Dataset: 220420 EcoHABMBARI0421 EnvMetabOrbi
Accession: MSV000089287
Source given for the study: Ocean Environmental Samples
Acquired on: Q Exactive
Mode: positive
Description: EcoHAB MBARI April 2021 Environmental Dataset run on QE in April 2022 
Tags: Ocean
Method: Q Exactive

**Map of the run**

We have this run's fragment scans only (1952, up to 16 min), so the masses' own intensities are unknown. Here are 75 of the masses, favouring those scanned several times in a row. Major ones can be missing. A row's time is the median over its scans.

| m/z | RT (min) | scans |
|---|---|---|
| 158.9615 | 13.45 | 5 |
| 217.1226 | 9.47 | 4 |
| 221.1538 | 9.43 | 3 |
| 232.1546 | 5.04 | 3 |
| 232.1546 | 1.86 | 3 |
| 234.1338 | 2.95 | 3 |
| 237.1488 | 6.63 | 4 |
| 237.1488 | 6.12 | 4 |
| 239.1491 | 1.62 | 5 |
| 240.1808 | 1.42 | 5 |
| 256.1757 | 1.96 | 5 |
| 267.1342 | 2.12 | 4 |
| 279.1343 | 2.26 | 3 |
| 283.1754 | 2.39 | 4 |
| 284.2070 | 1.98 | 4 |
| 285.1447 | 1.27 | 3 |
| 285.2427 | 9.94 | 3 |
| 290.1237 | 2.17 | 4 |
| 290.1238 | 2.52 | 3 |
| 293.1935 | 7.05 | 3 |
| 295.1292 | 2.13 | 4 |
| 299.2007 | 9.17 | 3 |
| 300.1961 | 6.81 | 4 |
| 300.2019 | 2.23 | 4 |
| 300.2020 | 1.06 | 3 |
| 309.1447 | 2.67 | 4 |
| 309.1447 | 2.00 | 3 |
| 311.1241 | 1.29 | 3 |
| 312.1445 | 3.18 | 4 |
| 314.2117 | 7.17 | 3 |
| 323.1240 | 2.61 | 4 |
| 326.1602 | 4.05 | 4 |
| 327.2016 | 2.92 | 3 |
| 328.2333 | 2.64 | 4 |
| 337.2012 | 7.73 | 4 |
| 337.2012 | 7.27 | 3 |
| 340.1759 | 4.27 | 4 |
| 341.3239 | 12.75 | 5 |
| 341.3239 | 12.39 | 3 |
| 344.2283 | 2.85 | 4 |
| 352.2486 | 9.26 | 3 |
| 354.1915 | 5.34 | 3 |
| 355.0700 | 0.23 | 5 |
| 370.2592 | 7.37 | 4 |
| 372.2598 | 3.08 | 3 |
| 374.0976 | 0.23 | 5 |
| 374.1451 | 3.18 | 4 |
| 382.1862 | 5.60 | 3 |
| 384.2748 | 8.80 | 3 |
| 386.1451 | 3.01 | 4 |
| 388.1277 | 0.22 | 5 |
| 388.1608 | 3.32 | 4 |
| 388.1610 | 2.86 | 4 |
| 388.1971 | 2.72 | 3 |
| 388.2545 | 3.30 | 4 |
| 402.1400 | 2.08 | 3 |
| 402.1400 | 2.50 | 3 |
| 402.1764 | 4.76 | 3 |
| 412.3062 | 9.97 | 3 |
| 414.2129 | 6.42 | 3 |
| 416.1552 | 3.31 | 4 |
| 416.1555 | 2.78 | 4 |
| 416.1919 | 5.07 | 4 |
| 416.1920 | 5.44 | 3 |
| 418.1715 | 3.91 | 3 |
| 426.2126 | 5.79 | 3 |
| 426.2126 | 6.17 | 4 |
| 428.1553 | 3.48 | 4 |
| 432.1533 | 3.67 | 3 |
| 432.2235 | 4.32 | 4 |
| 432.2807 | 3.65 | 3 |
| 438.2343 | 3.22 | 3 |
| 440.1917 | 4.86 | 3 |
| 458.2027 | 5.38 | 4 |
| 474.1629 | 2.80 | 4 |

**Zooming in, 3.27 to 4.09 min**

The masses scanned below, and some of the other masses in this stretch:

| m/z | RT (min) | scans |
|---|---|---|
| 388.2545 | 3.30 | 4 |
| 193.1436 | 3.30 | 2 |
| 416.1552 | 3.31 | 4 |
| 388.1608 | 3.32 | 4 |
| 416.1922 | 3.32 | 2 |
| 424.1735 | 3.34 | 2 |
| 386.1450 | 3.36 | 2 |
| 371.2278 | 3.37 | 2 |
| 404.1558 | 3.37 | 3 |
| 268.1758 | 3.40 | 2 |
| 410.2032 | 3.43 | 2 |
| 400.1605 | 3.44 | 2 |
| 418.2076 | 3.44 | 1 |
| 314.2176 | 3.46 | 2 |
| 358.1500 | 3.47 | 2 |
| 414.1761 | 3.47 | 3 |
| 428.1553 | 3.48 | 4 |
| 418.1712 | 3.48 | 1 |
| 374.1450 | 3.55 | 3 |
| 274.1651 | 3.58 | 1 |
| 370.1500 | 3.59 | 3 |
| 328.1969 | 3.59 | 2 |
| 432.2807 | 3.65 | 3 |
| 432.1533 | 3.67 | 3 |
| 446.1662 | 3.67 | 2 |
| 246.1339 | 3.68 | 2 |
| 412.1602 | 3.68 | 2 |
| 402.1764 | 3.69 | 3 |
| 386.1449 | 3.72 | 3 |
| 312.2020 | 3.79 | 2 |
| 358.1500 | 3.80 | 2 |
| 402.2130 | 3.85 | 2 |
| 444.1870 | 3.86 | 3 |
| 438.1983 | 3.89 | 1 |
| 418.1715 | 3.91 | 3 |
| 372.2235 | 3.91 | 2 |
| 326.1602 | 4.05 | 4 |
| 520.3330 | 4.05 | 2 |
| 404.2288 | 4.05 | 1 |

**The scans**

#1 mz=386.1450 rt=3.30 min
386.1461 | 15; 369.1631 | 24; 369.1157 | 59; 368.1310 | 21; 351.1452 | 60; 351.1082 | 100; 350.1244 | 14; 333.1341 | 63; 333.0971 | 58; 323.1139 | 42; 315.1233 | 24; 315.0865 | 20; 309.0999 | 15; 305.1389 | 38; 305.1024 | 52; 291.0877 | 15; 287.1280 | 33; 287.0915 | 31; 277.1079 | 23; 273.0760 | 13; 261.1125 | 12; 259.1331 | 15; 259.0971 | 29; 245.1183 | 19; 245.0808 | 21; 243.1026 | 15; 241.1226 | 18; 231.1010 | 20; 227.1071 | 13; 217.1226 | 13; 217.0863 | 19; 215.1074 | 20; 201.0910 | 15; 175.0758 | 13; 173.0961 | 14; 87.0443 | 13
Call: Likely formula C17H20O9 ([M+NH4]+, ion C17H24NO9+). Estimated probability 0.95.
Peaks:
m/z 87.0443 C4H7O2+
m/z 173.0961 C12H13O+
m/z 175.0758 C11H11O2+
m/z 201.0910 C13H13O2+ (C4H11NO7 lost)
m/z 215.1074 C14H15O2+ (C3H9NO7 lost)
m/z 217.0863 C13H13O3+ (C4H11NO6 lost)
m/z 217.1226 C14H17O2+ (C3H7NO7 lost)
m/z 227.1071 C15H15O2+
m/z 231.1010 C14H15O3+ (C3H9NO6 lost)
m/z 241.1226 C16H17O2+
m/z 243.1026 C15H15O3+
m/z 245.0808 C14H13O4+
m/z 245.1183 C15H17O3+ (C2H7NO6 lost)
m/z 259.0971 C15H15O4+
m/z 259.1331 C16H19O3+ (CH5NO6 lost)
m/z 261.1125 C15H17O4+ (C2H7NO5 lost)
m/z 273.0760 C15H13O5+
m/z 277.1079 C15H17O5+ (C2H7NO4 lost)
m/z 287.0915 C16H15O5+
m/z 291.0877 C15H15O6+
m/z 305.1024 C16H17O6+
m/z 315.0865 C17H15O6+
m/z 323.1139 C16H19O7+ (CH5NO2 lost)
m/z 333.0971 C17H17O7+ (2 H2O + NH3 lost)
m/z 350.1244 C17H20NO7+ (2 H2O lost)
m/z 351.1082 C17H19O8+ (H2O + NH3 lost)
m/z 386.1461 C17H24NO9+ (precursor)

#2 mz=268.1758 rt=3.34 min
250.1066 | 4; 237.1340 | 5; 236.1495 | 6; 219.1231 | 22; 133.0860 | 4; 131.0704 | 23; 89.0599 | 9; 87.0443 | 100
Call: Likely formula C11H22O6 ([M+NH4]+, ion C11H26NO6+). Estimated probability 0.98.
Ranked candidates for C11H22O6 [M+NH4]+:
methyl 3-[2-[2-(2-methoxyethoxy)ethoxy]ethoxy]propanoate, COCCOCCOCCOCCC(=O)OC, p=0.12
not listed, p=0.88
Peaks:
m/z 87.0443 C4H7O2+
m/z 89.0599 C4H9O2+ (C7H17NO4 lost)
m/z 131.0704 C6H11O3+
m/z 133.0860 C6H13O3+ (C5H13NO3 lost)
m/z 219.1231 C10H19O5+
m/z 236.1495 C10H22NO5+ (CH4O lost)
m/z 237.1340 C10H21O6+ (CH5N lost)

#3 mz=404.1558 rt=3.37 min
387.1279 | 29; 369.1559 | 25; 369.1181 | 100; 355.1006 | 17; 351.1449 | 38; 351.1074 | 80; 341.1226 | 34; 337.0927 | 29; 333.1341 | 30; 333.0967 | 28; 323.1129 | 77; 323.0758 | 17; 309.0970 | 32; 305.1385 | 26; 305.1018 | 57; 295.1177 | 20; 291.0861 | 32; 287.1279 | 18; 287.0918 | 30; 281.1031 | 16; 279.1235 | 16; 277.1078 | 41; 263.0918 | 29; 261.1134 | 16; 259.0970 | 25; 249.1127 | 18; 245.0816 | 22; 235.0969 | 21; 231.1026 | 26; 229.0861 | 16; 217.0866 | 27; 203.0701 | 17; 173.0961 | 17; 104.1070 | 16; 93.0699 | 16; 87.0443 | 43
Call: Likely formula C17H22O10 ([M+NH4]+, ion C17H26NO10+). Estimated probability 0.92.
Peaks:
m/z 87.0443 C4H7O2+
m/z 93.0699 C7H9+
m/z 173.0961 C12H13O+
m/z 203.0701 C12H11O3+
m/z 217.0866 C13H13O3+
m/z 229.0861 C14H13O3+
m/z 231.1026 C14H15O3+
m/z 235.0969 C13H15O4+ (C4H11NO6 lost)
m/z 245.0816 C14H13O4+
m/z 249.1127 C14H17O4+ (C3H9NO6 lost)
m/z 259.0970 C15H15O4+
m/z 261.1134 C15H17O4+
m/z 263.0918 C14H15O5+
m/z 277.1078 C15H17O5+
m/z 279.1235 C15H19O5+ (C2H7NO5 lost)
m/z 281.1031 C14H17O6+ (C3H9NO4 lost)
m/z 287.0918 C16H15O5+
m/z 291.0861 C15H15O6+
m/z 295.1177 C15H19O6+ (C2H7NO4 lost)
m/z 305.1018 C16H17O6+
m/z 309.0970 C15H17O7+
m/z 323.0758 C15H15O8+
m/z 323.1129 C16H19O7+
m/z 333.0967 C17H17O7+
m/z 337.0927 C16H17O8+
m/z 341.1226 C16H21O8+ (CH5NO2 lost)
m/z 351.1074 C17H19O8+ (2 H2O + NH3 lost)
m/z 369.1181 C17H21O9+ (H2O + NH3 lost)

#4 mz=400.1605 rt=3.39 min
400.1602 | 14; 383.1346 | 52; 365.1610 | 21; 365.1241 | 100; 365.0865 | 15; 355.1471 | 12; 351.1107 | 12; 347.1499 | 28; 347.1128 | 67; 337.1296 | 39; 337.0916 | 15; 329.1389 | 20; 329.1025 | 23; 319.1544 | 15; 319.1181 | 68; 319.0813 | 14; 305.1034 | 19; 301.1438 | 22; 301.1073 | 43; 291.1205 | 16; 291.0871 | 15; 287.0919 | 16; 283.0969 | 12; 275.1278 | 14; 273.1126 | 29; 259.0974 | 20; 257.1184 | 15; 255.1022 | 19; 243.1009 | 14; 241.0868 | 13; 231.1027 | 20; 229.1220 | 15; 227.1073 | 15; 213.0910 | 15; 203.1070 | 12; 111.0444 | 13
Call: Likely formula C18H22O9 ([M+NH4]+, ion C18H26NO9+). Estimated probability 0.96.
Peaks:
m/z 111.0444 C6H7O2+
m/z 203.1070 C13H15O2+ (C5H11NO7 lost)
m/z 213.0910 C14H13O2+
m/z 227.1073 C15H15O2+
m/z 229.1220 C15H17O2+ (C3H9NO7 lost)
m/z 231.1027 C14H15O3+ (C4H11NO6 lost)
m/z 241.0868 C15H13O3+
m/z 255.1022 C16H15O3+
m/z 257.1184 C16H17O3+
m/z 259.0974 C15H15O4+
m/z 273.1126 C16H17O4+
m/z 275.1278 C16H19O4+ (C2H7NO5 lost)
m/z 283.0969 C17H15O4+
m/z 287.0919 C16H15O5+
m/z 291.0871 C15H15O6+
m/z 301.1073 C17H17O5+
m/z 305.1034 C16H17O6+
m/z 319.0813 C16H15O7+
m/z 319.1181 C17H19O6+
m/z 329.1025 C18H17O6+
m/z 337.0916 C16H17O8+
m/z 337.1296 C17H21O7+ (CH5NO2 lost)
m/z 347.1128 C18H19O7+ (2 H2O + NH3 lost)
m/z 365.1241 C18H21O8+ (H2O + NH3 lost)
m/z 383.1346 C18H23O9+ (NH3 lost)
m/z 400.1602 C18H26NO9+ (precursor)

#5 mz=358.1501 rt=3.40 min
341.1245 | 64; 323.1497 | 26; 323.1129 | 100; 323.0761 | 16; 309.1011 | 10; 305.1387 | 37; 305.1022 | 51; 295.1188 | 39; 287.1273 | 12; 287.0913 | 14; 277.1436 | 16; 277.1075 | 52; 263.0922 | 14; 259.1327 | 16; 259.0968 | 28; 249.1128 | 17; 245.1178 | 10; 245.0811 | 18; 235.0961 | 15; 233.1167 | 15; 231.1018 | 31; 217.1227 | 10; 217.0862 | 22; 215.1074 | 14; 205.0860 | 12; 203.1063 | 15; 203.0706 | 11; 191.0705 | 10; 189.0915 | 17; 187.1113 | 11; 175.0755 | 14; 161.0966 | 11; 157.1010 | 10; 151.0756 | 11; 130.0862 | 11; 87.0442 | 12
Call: Likely formula C16H20O8 ([M+NH4]+, ion C16H24NO8+). Estimated probability 0.95.
Peaks:
m/z 87.0442 C4H7O2+
m/z 151.0756 C9H11O2+
m/z 157.1010 C12H13+
m/z 161.0966 C11H13O+ (C5H11NO7 lost)
m/z 175.0755 C11H11O2+ (C5H13NO6 lost)
m/z 187.1113 C13H15O+ (C3H9NO7 lost)
m/z 189.0915 C12H13O2+ (C4H11NO6 lost)
m/z 191.0705 C11H11O3+ (C5H13NO5 lost)
m/z 203.1063 C13H15O2+ (C3H9NO6 lost)
m/z 205.0860 C12H13O3+ (C4H11NO5 lost)
m/z 215.1074 C14H15O2+
m/z 217.0862 C13H13O3+
m/z 217.1227 C14H17O2+ (C2H7NO6 lost)
m/z 231.1018 C14H15O3+
m/z 233.1167 C14H17O3+ (C2H7NO5 lost)
m/z 235.0961 C13H15O4+ (C3H9NO4 lost)
m/z 245.0811 C14H13O4+
m/z 245.1178 C15H17O3+
m/z 249.1128 C14H17O4+ (C2H7NO4 lost)
m/z 259.0968 C15H15O4+
m/z 263.0922 C14H15O5+
m/z 277.1075 C15H17O5+
m/z 287.0913 C16H15O5+
m/z 295.1188 C15H19O6+ (CH5NO2 lost)
m/z 305.1022 C16H17O6+ (2 H2O + NH3 lost)
m/z 323.1129 C16H19O7+ (H2O + NH3 lost)
m/z 341.1245 C16H21O8+ (NH3 lost)

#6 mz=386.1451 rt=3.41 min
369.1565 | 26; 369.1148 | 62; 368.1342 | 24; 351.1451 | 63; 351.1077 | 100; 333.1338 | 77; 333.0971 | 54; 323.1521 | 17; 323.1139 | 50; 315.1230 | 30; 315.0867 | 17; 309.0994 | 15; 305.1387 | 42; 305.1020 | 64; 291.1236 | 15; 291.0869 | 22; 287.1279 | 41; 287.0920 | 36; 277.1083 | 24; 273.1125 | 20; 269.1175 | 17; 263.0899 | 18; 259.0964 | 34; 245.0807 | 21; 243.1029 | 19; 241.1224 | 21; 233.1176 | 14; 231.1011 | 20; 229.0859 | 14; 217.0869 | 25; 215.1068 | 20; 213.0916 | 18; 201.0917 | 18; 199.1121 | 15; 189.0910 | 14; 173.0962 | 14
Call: The ion is C17H24NO9+. Estimated probability 1.00.
Peaks:
m/z 173.0962 C12H13O+
m/z 189.0910 C12H13O2+ (C5H11NO7 lost)
m/z 199.1121 C14H15O+ (C3H9NO8 lost)
m/z 201.0917 C13H13O2+ (C4H11NO7 lost)
m/z 213.0916 C14H13O2+
m/z 215.1068 C14H15O2+ (C3H9NO7 lost)
m/z 217.0869 C13H13O3+ (C4H11NO6 lost)
m/z 229.0859 C14H13O3+
m/z 231.1011 C14H15O3+ (C3H9NO6 lost)
m/z 233.1176 C14H17O3+ (C3H7NO6 lost)
m/z 241.1224 C16H17O2+
m/z 243.1029 C15H15O3+
m/z 245.0807 C14H13O4+
m/z 259.0964 C15H15O4+
m/z 273.1125 C16H17O4+
m/z 277.1083 C15H17O5+ (C2H7NO4 lost)
m/z 287.0920 C16H15O5+
m/z 291.0869 C15H15O6+
m/z 291.1236 C16H19O5+ (CH5NO4 lost)
m/z 305.1020 C16H17O6+
m/z 315.0867 C17H15O6+
m/z 323.1139 C16H19O7+ (CH5NO2 lost)
m/z 333.0971 C17H17O7+ (2 H2O + NH3 lost)
m/z 351.1077 C17H19O8+ (H2O + NH3 lost)
m/z 368.1342 C17H22NO8+ (H2O lost)

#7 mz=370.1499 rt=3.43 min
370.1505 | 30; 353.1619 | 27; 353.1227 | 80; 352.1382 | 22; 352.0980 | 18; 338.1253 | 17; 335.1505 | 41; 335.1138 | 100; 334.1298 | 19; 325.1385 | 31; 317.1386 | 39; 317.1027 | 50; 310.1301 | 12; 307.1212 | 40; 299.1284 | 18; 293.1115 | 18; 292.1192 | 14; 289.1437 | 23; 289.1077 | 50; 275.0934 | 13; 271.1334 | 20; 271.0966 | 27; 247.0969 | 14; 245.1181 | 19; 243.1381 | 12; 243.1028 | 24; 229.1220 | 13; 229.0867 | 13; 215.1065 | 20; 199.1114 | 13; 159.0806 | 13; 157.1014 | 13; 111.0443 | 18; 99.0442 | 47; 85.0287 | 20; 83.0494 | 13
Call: Likely formula C17H20O8 ([M+NH4]+, ion C17H24NO8+). Estimated probability 0.85.
Peaks:
m/z 83.0494 C5H7O+
m/z 85.0287 C4H5O2+
m/z 99.0442 C5H7O2+
m/z 111.0443 C6H7O2+
m/z 157.1014 C12H13+
m/z 159.0806 C11H11O+
m/z 199.1114 C14H15O+ (C3H9NO7 lost)
m/z 215.1065 C14H15O2+ (C3H9NO6 lost)
m/z 229.0867 C14H13O3+
m/z 229.1220 C15H17O2+ (C2H7NO6 lost)
m/z 243.1028 C15H15O3+
m/z 243.1381 C16H19O2+ (CH5NO6 lost)
m/z 245.1181 C15H17O3+ (C2H7NO5 lost)
m/z 247.0969 C14H15O4+ (C3H9NO4 lost)
m/z 271.0966 C16H15O4+
m/z 289.1077 C16H17O5+
m/z 292.1192 C15H18NO5+ (C2H6O3 lost)
m/z 317.1027 C17H17O6+ (2 H2O + NH3 lost)
m/z 334.1298 C17H20NO6+ (2 H2O lost)
m/z 335.1138 C17H19O7+ (H2O + NH3 lost)
m/z 353.1227 C17H21O8+ (NH3 lost)
m/z 370.1505 C17H24NO8+ (precursor)

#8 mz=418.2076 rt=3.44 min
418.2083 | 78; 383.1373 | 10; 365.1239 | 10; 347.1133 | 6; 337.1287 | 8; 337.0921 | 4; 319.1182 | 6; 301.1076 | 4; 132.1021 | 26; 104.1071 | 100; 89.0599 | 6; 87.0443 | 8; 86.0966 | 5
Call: Ion formula probably C19H32NO9+. This ion alone may not settle the call. Estimated probability 0.77.
Peaks:
m/z 86.0966 C5H12N+
m/z 87.0443 C4H7O2+
m/z 89.0599 C4H9O2+
m/z 104.1071 C5H14NO+
m/z 132.1021 C6H14NO2+
m/z 301.1076 C17H17O5+
m/z 319.1182 C17H19O6+
m/z 337.1287 C17H21O7+
m/z 418.2083 C19H32NO9+ (precursor)

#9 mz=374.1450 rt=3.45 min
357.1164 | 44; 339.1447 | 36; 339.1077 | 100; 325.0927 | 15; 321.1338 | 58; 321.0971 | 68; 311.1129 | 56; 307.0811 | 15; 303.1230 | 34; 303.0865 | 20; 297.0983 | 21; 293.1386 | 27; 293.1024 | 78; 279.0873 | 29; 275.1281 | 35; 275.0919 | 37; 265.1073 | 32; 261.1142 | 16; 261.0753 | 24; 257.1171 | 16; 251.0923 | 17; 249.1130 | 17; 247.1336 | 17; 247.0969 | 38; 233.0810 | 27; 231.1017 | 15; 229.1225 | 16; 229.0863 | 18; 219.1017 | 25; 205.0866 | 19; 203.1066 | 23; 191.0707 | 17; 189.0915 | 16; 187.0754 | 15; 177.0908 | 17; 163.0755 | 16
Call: Likely formula C16H20O9 ([M+NH4]+, ion C16H24NO9+). Estimated probability 0.98.
Peaks:
m/z 163.0755 C10H11O2+
m/z 177.0908 C11H13O2+ (C5H11NO7 lost)
m/z 187.0754 C12H11O2+
m/z 189.0915 C12H13O2+ (C4H11NO7 lost)
m/z 191.0707 C11H11O3+ (C5H13NO6 lost)
m/z 203.1066 C13H15O2+ (C3H9NO7 lost)
m/z 205.0866 C12H13O3+ (C4H11NO6 lost)
m/z 219.1017 C13H15O3+ (C3H9NO6 lost)
m/z 229.0863 C14H13O3+
m/z 229.1225 C15H17O2+
m/z 231.1017 C14H15O3+
m/z 233.0810 C13H13O4+
m/z 247.0969 C14H15O4+
m/z 247.1336 C15H19O3+ (CH5NO6 lost)
m/z 249.1130 C14H17O4+ (C2H7NO5 lost)
m/z 251.0923 C13H15O5+ (C3H9NO4 lost)
m/z 261.0753 C14H13O5+
m/z 265.1073 C14H17O5+ (C2H7NO4 lost)
m/z 275.0919 C15H15O5+
m/z 279.0873 C14H15O6+
m/z 293.1024 C15H17O6+
m/z 303.0865 C16H15O6+
m/z 307.0811 C15H15O7+
m/z 311.1129 C15H19O7+ (CH5NO2 lost)
m/z 321.0971 C16H17O7+ (2 H2O + NH3 lost)
m/z 325.0927 C15H17O8+
m/z 339.1077 C16H19O8+ (H2O + NH3 lost)

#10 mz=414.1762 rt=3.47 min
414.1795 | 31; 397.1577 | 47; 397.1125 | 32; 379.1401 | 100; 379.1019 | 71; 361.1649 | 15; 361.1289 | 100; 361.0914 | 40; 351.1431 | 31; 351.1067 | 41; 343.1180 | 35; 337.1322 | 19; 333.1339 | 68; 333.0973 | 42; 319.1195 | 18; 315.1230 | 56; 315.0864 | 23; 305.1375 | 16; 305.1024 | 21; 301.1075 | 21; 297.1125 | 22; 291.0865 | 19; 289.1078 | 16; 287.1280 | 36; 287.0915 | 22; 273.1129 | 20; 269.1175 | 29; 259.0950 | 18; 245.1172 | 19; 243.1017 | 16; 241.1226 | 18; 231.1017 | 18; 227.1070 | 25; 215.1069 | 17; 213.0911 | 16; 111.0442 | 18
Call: Likely formula C19H24O9 ([M+NH4]+, ion C19H28NO9+). Estimated probability 0.99.
Peaks:
m/z 111.0442 C6H7O2+
m/z 213.0911 C14H13O2+
m/z 215.1069 C14H15O2+ (C5H13NO7 lost)
m/z 227.1070 C15H15O2+
m/z 231.1017 C14H15O3+ (C5H13NO6 lost)
m/z 241.1226 C16H17O2+
m/z 245.1172 C15H17O3+ (C4H11NO6 lost)
m/z 269.1175 C17H17O3+
m/z 273.1129 C16H17O4+
m/z 287.0915 C16H15O5+
m/z 287.1280 C17H19O4+
m/z 289.1078 C16H17O5+
m/z 297.1125 C18H17O4+
m/z 301.1075 C17H17O5+
m/z 305.1024 C16H17O6+
m/z 315.0864 C17H15O6+
m/z 315.1230 C18H19O5+
m/z 333.0973 C17H17O7+
m/z 333.1339 C18H21O6+
m/z 343.1180 C19H19O6+
m/z 361.1289 C19H21O7+ (2 H2O + NH3 lost)
m/z 379.1401 C19H23O8+ (H2O + NH3 lost)
m/z 414.1795 C19H28NO9+ (precursor)

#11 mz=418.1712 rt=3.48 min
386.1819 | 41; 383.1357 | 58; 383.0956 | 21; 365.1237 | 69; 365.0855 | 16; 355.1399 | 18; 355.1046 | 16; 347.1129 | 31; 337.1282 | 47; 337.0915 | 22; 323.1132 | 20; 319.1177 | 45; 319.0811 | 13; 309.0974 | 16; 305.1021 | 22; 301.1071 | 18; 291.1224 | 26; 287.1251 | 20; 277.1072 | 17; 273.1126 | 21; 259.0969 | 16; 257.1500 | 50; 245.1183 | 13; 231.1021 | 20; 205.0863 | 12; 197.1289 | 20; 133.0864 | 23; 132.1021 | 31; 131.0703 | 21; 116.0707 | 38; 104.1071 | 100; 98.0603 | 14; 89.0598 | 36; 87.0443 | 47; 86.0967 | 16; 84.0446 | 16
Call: The ion is C18H28NO10+. Estimated probability 0.95.
Peaks:
m/z 87.0443 C4H7O2+
m/z 89.0598 C4H9O2+
m/z 131.0703 C6H11O3+
m/z 133.0864 C6H13O3+
m/z 205.0863 C12H13O3+
m/z 245.1183 C15H17O3+
m/z 259.0969 C15H15O4+
m/z 273.1126 C16H17O4+
m/z 277.1072 C15H17O5+
m/z 291.1224 C16H19O5+
m/z 301.1071 C17H17O5+
m/z 305.1021 C16H17O6+
m/z 309.0974 C15H17O7+
m/z 319.0811 C16H15O7+
m/z 319.1177 C17H19O6+
m/z 323.1132 C16H19O7+
m/z 337.0915 C16H17O8+
m/z 337.1282 C17H21O7+
m/z 347.1129 C18H19O7+
m/z 355.1399 C17H23O8+ (CH5NO2 lost)
m/z 365.1237 C18H21O8+ (2 H2O + NH3 lost)

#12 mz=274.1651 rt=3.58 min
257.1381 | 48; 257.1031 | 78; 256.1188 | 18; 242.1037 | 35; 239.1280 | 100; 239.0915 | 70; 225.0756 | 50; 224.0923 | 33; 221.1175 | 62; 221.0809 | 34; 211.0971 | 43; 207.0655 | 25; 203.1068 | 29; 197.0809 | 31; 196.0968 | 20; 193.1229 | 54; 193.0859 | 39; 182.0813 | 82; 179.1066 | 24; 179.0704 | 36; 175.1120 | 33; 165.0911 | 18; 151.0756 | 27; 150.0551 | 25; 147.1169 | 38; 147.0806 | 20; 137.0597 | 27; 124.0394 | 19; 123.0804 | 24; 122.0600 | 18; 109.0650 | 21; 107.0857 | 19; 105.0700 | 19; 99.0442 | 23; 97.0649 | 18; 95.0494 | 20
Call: Ion formula probably C13H24NO5+. Estimated probability 0.89.
Peaks:
m/z 95.0494 C6H7O+ (C7H17NO4 lost)
m/z 97.0649 C6H9O+ (C7H15NO4 lost)
m/z 99.0442 C5H7O2+ (C8H17NO3 lost)
m/z 105.0700 C8H9+
m/z 107.0857 C8H11+ (C5H13NO5 lost)
m/z 109.0650 C7H9O+ (C6H15NO4 lost)
m/z 123.0804 C8H11O+ (C5H13NO4 lost)
m/z 137.0597 C8H9O2+
m/z 147.0806 C10H11O+
m/z 147.1169 C11H15+
m/z 150.0551 C8H8NO2+
m/z 165.0911 C10H13O2+
m/z 175.1120 C12H15O+
m/z 179.0704 C10H11O3+
m/z 179.1066 C11H15O2+
m/z 193.0859 C11H13O3+
m/z 193.1229 C12H17O2+
m/z 196.0968 C10H14NO3+
m/z 197.0809 C10H13O4+
m/z 203.1068 C13H15O2+
m/z 211.0971 C11H15O4+
m/z 221.1175 C13H17O3+ (2 H2O + NH3 lost)
m/z 239.1280 C13H19O4+ (H2O + NH3 lost)
m/z 257.1381 C13H21O5+ (NH3 lost)

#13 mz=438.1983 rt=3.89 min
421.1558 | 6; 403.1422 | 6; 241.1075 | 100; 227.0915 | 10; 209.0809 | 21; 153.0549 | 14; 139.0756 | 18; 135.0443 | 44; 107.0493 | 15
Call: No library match. No formula scored well. Low-mass fragments fit 153.0549 C8H9O3+, 139.0756 C8H11O2+, 107.0493 C7H7O+.

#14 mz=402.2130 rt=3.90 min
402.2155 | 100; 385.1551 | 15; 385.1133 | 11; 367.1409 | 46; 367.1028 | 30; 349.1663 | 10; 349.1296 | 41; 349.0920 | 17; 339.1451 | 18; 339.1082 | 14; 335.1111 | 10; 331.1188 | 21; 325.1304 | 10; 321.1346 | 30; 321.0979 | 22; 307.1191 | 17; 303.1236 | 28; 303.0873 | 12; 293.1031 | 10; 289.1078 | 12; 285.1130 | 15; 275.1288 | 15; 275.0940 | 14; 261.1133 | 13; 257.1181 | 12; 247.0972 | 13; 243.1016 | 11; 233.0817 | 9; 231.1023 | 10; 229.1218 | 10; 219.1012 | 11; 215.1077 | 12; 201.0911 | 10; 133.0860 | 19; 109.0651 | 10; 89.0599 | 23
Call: Likely metal adduct ion. Estimated probability 0.58.

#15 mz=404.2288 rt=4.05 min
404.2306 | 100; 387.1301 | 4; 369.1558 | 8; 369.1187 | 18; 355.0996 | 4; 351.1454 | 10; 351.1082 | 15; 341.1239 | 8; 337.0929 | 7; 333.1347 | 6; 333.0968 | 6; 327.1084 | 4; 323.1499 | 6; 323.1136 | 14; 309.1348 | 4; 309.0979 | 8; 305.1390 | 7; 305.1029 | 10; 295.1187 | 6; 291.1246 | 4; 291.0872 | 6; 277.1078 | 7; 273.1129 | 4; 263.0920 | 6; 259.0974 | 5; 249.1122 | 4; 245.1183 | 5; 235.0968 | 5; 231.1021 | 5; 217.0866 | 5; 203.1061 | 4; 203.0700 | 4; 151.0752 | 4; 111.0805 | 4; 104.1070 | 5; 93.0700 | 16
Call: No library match. No formula scored well. Low-mass fragments fit 111.0805 C7H11O+, 104.1070 C5H14NO+, 93.0700 C7H9+. Often a marker: 104.1070 (choline); isomers are possible.

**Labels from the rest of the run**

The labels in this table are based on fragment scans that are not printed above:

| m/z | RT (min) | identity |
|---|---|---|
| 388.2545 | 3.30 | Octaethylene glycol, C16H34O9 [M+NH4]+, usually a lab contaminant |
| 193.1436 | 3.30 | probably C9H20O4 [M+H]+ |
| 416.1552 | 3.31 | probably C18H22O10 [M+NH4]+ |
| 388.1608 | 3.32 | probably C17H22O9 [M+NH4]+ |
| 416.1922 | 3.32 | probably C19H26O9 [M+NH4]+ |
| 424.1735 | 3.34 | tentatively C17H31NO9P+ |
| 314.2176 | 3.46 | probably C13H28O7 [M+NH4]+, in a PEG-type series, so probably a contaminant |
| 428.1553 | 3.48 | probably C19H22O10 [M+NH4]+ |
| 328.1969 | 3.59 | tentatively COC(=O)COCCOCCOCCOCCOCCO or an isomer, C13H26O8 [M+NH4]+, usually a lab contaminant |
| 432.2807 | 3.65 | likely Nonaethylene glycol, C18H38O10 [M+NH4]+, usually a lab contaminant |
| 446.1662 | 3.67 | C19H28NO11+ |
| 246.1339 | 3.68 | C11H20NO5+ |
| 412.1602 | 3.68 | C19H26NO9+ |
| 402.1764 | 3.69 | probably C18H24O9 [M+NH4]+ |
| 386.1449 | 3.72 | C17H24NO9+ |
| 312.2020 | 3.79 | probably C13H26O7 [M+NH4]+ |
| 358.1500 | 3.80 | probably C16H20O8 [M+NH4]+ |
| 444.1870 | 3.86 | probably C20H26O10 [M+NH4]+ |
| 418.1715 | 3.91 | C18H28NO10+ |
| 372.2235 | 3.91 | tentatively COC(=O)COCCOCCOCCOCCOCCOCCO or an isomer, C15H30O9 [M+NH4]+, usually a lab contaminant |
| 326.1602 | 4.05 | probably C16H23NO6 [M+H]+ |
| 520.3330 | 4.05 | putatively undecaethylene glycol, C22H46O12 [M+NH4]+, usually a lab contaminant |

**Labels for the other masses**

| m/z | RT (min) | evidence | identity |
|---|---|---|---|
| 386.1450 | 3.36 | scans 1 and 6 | probably C17H20O9 [M+NH4]+ |
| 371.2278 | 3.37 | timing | probably [M+H]+ of the molecule that gives 388.2545 (Octaethylene glycol), usually a lab contaminant |
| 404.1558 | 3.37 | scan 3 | probably C17H22O10 [M+NH4]+ |
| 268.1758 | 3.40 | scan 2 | probably C11H22O6 [M+NH4]+ |
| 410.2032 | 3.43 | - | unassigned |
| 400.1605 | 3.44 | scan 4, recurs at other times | probably C18H22O9 [M+NH4]+ (perhaps background, or a peak's tail) |
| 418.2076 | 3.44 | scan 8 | tentatively C19H32NO9+ |
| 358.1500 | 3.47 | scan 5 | probably C16H20O8 [M+NH4]+ |
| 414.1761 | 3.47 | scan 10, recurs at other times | probably C19H24O9 [M+NH4]+ (perhaps background, or a peak's tail) |
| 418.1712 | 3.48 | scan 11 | C18H28NO10+ |
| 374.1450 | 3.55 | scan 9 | probably C16H20O9 [M+NH4]+ |
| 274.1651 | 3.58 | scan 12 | tentatively C13H24NO5+ |
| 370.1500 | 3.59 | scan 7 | probably C17H20O8 [M+NH4]+ |
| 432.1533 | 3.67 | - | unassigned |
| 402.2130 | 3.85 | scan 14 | probably a metal adduct ion |
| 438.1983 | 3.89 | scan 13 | unassigned |
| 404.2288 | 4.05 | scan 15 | unassigned |

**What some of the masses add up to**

- At 3.30 min, 2 masses probably come from one molecule, Octaethylene glycol (C16H34O9), usually a lab contaminant: 388.2545 [M+NH4]+ and 371.2278 [M+H]+.